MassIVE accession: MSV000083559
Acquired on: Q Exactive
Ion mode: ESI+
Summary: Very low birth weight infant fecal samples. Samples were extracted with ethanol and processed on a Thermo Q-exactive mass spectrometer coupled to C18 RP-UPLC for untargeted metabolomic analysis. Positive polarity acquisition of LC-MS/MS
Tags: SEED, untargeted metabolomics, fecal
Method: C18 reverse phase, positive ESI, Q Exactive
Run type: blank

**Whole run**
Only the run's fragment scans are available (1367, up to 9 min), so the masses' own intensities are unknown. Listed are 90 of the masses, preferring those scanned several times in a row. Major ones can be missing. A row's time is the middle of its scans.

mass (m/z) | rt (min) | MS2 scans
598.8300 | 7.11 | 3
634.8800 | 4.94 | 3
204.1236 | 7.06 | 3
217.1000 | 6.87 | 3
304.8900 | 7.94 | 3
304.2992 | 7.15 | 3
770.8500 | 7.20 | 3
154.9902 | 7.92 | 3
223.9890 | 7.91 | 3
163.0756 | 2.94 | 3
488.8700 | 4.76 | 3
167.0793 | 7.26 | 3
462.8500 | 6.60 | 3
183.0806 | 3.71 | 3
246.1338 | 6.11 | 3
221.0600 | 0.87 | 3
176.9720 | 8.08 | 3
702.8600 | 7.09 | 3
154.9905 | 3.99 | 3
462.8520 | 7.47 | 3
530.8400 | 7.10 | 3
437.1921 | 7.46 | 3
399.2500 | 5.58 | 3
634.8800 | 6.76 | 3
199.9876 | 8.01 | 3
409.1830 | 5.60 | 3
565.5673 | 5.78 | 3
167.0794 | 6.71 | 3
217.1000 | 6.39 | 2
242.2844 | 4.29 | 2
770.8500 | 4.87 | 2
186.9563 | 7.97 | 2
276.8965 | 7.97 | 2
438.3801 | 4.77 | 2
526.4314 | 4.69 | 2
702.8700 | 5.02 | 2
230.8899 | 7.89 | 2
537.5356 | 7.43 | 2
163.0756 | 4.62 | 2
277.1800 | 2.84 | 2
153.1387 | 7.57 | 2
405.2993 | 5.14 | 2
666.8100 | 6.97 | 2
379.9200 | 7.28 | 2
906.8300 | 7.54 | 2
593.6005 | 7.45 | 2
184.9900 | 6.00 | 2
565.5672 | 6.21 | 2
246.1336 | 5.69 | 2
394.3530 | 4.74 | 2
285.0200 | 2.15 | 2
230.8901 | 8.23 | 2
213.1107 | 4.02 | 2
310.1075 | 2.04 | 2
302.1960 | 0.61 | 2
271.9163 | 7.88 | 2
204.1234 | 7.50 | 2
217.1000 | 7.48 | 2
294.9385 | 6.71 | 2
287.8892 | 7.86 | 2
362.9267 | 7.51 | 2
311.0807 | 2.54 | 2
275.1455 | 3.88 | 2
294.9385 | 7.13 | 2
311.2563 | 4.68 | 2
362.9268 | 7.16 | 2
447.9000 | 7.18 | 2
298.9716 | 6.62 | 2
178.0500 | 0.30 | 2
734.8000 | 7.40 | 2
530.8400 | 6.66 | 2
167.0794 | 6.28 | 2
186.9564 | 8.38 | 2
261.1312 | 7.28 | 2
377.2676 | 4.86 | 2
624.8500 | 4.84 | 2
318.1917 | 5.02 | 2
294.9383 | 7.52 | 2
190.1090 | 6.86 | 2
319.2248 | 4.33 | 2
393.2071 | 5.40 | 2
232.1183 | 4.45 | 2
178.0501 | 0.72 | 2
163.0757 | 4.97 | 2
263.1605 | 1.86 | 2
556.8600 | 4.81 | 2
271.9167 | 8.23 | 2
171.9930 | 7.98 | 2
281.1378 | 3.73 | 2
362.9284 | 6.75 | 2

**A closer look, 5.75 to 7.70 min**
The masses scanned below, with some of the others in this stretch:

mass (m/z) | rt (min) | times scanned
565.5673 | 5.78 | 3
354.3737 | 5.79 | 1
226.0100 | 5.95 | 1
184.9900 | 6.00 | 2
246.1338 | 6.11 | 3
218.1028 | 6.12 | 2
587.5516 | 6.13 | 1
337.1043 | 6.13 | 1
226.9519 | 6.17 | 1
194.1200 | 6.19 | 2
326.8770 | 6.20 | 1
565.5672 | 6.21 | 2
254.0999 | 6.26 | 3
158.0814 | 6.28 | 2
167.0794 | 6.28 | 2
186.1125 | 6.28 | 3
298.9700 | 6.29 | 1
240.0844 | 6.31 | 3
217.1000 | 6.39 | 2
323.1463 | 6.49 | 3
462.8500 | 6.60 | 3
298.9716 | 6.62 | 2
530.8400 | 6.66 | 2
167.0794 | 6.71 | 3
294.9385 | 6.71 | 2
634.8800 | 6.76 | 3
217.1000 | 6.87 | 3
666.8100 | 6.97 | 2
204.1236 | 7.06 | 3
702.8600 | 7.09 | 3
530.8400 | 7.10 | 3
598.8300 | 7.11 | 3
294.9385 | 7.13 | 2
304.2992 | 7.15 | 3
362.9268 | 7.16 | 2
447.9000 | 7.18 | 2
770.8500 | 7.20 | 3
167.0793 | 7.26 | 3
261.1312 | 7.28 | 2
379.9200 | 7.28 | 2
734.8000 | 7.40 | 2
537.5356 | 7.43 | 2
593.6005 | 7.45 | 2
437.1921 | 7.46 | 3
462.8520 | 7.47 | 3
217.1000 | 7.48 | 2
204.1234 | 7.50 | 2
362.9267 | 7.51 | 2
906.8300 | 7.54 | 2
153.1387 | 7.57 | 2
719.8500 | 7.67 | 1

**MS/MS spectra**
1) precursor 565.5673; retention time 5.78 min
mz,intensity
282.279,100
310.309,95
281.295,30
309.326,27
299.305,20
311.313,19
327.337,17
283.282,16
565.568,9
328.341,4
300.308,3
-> [M+H]+ of C36H72N2O2; probably N-[2-(hexadecanoylamino)ethyl]octadecanamide, CCCCCCCCCCCCCCCCCC(=O)NCCNC(=O)CCCCCCCCCCCCCCC or a near isomer. (p = 0.73).
Peaks:
281.295 = C18H37N2+
282.279 = C18H36NO+
299.305 = C18H39N2O+
309.326 = C20H41N2+
310.309 = C20H40NO+
327.337 = C20H43N2O+
565.568 = C36H73N2O2+ (precursor)

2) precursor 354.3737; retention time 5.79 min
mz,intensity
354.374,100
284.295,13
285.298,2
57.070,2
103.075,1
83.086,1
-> Ion C23H48NO+, likely [M+H]+ of C23H47NO; structure open. (p = 0.82).
Peaks:
57.070 = C4H9+
83.086 = C6H11+
284.295 = C18H38NO+
354.374 = C23H48NO+ (precursor)
Possible structures for C23H47NO [M+H]+ (probability):
amylamine-C18:0, CCCCCCCCCCCCCCCCCC(=O)NCCCCC 29%
N-pentan-3-yloctadecanamide, CCCCCCCCCCCCCCCCCC(=O)NC(CC)CC 7%
N-(3-methylbutyl)octadecanamide, CCCCCCCCCCCCCCCCCC(=O)NCCC(C)C 4%
not listed 60%

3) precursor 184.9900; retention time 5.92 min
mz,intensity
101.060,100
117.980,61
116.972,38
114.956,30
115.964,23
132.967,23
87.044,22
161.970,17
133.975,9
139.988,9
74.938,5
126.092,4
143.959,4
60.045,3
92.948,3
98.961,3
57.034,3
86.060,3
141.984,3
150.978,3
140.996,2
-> Reads as inorganic or metal-containing ion. (p = 0.80)

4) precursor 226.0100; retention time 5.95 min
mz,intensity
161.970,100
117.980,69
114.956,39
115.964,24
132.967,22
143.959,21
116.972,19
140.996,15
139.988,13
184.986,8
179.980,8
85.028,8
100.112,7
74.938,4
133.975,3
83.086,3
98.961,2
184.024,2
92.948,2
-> Reads as inorganic or metal-containing ion. (p = 0.80)

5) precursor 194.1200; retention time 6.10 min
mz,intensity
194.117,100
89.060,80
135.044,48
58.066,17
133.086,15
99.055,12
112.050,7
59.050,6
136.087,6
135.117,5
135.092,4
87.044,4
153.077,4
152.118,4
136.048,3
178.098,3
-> Ion C11H16NO2+, likely [M+H]+ of C11H15NO2; structure open. (p = 0.89).
Peaks:
58.066 = C3H8N+
59.050 = C3H7O+
87.044 = C4H7O2+
135.044 = C8H7O2+
135.117 = C10H15+
194.117 = C11H16NO2+ (precursor)

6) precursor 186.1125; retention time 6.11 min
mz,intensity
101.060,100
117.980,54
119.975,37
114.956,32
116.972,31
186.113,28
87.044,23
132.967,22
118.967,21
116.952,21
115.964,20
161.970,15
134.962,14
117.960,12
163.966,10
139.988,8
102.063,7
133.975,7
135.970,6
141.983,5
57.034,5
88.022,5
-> Tentative composition C9H16NO3+. Much of the strong signal is not assigned to this ion.

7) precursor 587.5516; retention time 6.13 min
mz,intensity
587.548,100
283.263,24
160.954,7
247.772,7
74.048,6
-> Tentatively N-[2-(hexadecanoylamino)ethyl]octadecanamide, CCCCCCCCCCCCCCCCCC(=O)NCCNC(=O)CCCCCCCCCCCCCCC or a related isomer (C36H72N2O2, [M+Na]+). This ion alone may not settle the call. (p = 0.69).
Peaks:
283.263 = C18H35O2+
587.548 = C36H72N2NaO2+ (precursor)

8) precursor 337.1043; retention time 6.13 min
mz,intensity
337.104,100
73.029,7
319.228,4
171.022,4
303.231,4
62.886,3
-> Tentative composition C18H18NaO5+. This scan alone may not settle the call.

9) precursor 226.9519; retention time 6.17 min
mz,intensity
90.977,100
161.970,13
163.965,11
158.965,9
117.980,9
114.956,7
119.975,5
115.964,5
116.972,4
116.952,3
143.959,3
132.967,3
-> Reads as salt cluster ion. (p = 0.80)

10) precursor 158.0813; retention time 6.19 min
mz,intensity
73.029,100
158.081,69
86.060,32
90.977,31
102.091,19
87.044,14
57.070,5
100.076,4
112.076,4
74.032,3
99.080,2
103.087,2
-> Tentative composition C7H12NO3+. (p = 0.81).
Peaks:
57.070 = C4H9+
73.029 = C3H5O2+
86.060 = C4H8NO+
87.044 = C4H7O2+
100.076 = C5H10NO+
102.091 = C5H12NO+
158.081 = C7H12NO3+ (precursor)

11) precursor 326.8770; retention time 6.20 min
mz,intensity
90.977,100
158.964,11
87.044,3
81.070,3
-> Reads as salt cluster ion (C2H6O6Cl2Na4K+). (p = 0.97)

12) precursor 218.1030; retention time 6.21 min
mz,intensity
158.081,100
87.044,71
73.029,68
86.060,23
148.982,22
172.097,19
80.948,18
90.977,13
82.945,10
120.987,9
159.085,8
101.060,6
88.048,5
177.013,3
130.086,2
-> Ion C9H16NO5+, likely [M+H]+ of C9H15NO5; structure open. (p = 0.82).
Peaks:
73.029 = C3H5O2+
86.060 = C4H8NO+
87.044 = C4H7O2+
101.060 = C5H9O2+
158.081 = C7H12NO3+
172.097 = C8H14NO3+
Possible structures for C9H15NO5 [M+H]+ (probability):
2-[2-acetyloxyethyl(formyl)amino]ethyl acetate, CC(=O)OCCN(C=O)CCOC(C)=O 11%
not listed 89%

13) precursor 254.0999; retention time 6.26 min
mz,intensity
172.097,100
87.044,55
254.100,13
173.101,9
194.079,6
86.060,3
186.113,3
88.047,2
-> Tentatively 2-[acetyl(2-acetyloxyethyl)amino]ethyl acetate, CC(=O)OCCN(CCOC(C)=O)C(C)=O (C10H17NO5, [M+Na]+). (p = 0.65).
Peaks:
87.044 = C4H7O2+
172.097 = C8H14NO3+
194.079 = C8H13NNaO3+
254.100 = C10H17NNaO5+ (precursor)
Possible structures for C10H17NO5 [M+Na]+ (probability):
2-[acetyl(2-acetyloxyethyl)amino]ethyl acetate, CC(=O)OCCN(CCOC(C)=O)C(C)=O 65%
not listed 35%

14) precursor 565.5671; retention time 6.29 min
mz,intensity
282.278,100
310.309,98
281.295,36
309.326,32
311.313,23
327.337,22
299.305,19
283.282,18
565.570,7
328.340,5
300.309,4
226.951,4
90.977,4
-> Comes out with scan 7, and the two masses fit one molecule, C36H72N2O2, as [M+Na]+ there and [M+H]+ here. [M+H]+ of C36H72N2O2; probably N-[2-(hexadecanoylamino)ethyl]octadecanamide, CCCCCCCCCCCCCCCCCC(=O)NCCNC(=O)CCCCCCCCCCCCCCC or a near isomer. (p = 0.73).
Peaks:
281.295 = C18H37N2+
282.278 = C18H36NO+
299.305 = C18H39N2O+
309.326 = C20H41N2+
310.309 = C20H40NO+
327.337 = C20H43N2O+
565.570 = C36H73N2O2+ (precursor)

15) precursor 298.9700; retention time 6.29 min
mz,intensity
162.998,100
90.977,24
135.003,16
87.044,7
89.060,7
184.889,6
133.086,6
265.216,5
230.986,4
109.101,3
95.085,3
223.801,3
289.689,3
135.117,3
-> By mass alone: 89.060 C4H9O2+, 87.044 C4H7O2+. No formula scored well. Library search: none.

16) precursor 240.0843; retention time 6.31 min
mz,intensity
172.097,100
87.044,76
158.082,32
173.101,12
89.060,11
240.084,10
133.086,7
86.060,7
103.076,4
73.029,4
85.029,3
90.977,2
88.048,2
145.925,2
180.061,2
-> Ion C9H15NNaO5+, likely [M+Na]+ of C9H15NO5; structure open. This ion alone may not settle the call. (p = 0.77).
Peaks:
86.060 = C4H8NO+
87.044 = C4H7O2+
89.060 = C4H9O2+
133.086 = C6H13O3+
158.082 = C7H12NO3+
172.097 = C8H14NO3+
240.084 = C9H15NNaO5+ (precursor)

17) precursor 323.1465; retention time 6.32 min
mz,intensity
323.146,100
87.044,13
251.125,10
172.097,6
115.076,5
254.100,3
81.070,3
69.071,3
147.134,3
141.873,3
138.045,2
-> Tentative composition C15H24NaO6+. This scan alone may not settle the call. (p = 0.74).
Peaks:
69.071 = C5H9+
81.070 = C6H9+
87.044 = C4H7O2+
115.076 = C6H11O2+
251.125 = C12H20NaO4+
323.146 = C15H24NaO6+ (precursor)

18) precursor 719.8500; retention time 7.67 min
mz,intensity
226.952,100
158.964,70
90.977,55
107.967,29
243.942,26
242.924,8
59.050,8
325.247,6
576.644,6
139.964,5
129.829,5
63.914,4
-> Reads as salt cluster ion (C9H9NO21Na11+). (p = 0.83)

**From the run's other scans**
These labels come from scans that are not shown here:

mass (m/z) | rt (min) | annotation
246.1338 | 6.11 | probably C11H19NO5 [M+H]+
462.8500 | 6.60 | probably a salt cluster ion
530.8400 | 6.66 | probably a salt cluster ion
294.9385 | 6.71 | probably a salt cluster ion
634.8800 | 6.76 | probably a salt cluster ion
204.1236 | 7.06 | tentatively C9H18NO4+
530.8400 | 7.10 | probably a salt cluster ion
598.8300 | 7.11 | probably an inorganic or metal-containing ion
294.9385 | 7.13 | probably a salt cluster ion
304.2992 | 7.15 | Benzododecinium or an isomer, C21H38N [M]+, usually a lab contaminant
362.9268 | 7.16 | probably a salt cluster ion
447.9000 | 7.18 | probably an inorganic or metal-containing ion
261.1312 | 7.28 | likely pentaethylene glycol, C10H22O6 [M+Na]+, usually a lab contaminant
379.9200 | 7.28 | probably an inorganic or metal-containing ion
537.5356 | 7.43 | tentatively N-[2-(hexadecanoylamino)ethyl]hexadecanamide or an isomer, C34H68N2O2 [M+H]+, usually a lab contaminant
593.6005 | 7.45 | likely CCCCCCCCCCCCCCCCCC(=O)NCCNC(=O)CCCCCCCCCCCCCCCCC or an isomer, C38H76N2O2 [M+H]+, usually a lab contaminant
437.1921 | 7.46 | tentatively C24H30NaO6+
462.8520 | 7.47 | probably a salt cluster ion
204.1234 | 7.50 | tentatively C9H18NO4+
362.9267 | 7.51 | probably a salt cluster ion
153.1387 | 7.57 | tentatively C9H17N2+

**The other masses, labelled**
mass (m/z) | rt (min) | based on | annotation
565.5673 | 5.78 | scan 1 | likely N-[2-(hexadecanoylamino)ethyl]octadecanamide or an isomer, C36H72N2O2 [M+H]+, usually a lab contaminant
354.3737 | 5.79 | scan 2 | probably C23H47NO [M+H]+
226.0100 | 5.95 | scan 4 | probably an inorganic or metal-containing ion
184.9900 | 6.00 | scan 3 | probably an inorganic or metal-containing ion
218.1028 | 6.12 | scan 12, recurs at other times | probably C9H15NO5 [M+H]+ (perhaps background, or a peak's tail)
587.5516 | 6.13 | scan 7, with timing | probably [M+Na]+ of the molecule that gives 565.5672 (likely N-[2-(hexadecanoylamino)ethyl]octadecanamide or an isomer), usually a lab contaminant
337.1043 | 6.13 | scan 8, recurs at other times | tentatively C18H18NaO5+ (perhaps background, or a peak's tail)
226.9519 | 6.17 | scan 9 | probably a salt cluster ion
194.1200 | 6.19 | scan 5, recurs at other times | probably C11H15NO2 [M+H]+ (perhaps background, or a peak's tail)
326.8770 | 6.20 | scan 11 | probably a salt cluster ion
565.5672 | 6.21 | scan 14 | likely N-[2-(hexadecanoylamino)ethyl]octadecanamide or an isomer, C36H72N2O2 [M+H]+, usually a lab contaminant
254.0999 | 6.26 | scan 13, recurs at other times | tentatively 2-[acetyl(2-acetyloxyethyl)amino]ethyl acetate, C10H17NO5 [M+Na]+, usually a lab contaminant (perhaps background, or a peak's tail)
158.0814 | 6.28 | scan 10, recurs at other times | tentatively C7H12NO3+ (perhaps background, or a peak's tail)
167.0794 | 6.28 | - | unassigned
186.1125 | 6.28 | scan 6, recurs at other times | tentatively C9H16NO3+ (the spectrum may be mixed) (perhaps background, or a peak's tail)
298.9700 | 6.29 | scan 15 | unassigned
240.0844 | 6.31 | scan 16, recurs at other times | probably C9H15NO5 [M+Na]+ (perhaps background, or a peak's tail)
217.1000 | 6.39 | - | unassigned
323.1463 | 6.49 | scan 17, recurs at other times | tentatively C15H24NaO6+ (perhaps background, or a peak's tail)
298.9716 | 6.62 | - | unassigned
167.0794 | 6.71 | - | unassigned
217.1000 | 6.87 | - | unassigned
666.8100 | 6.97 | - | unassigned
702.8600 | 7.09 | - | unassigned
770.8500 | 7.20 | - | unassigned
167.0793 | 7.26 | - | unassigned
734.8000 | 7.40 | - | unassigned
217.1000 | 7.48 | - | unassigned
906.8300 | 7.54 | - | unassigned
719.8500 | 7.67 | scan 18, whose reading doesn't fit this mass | unassigned

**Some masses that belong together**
- At 6.21 min, 2 masses probably come from one molecule, likely N-[2-(hexadecanoylamino)ethyl]octadecanamide or an isomer (C36H72N2O2), usually a lab contaminant: 565.5672 [M+H]+ and 587.5516 [M+Na]+.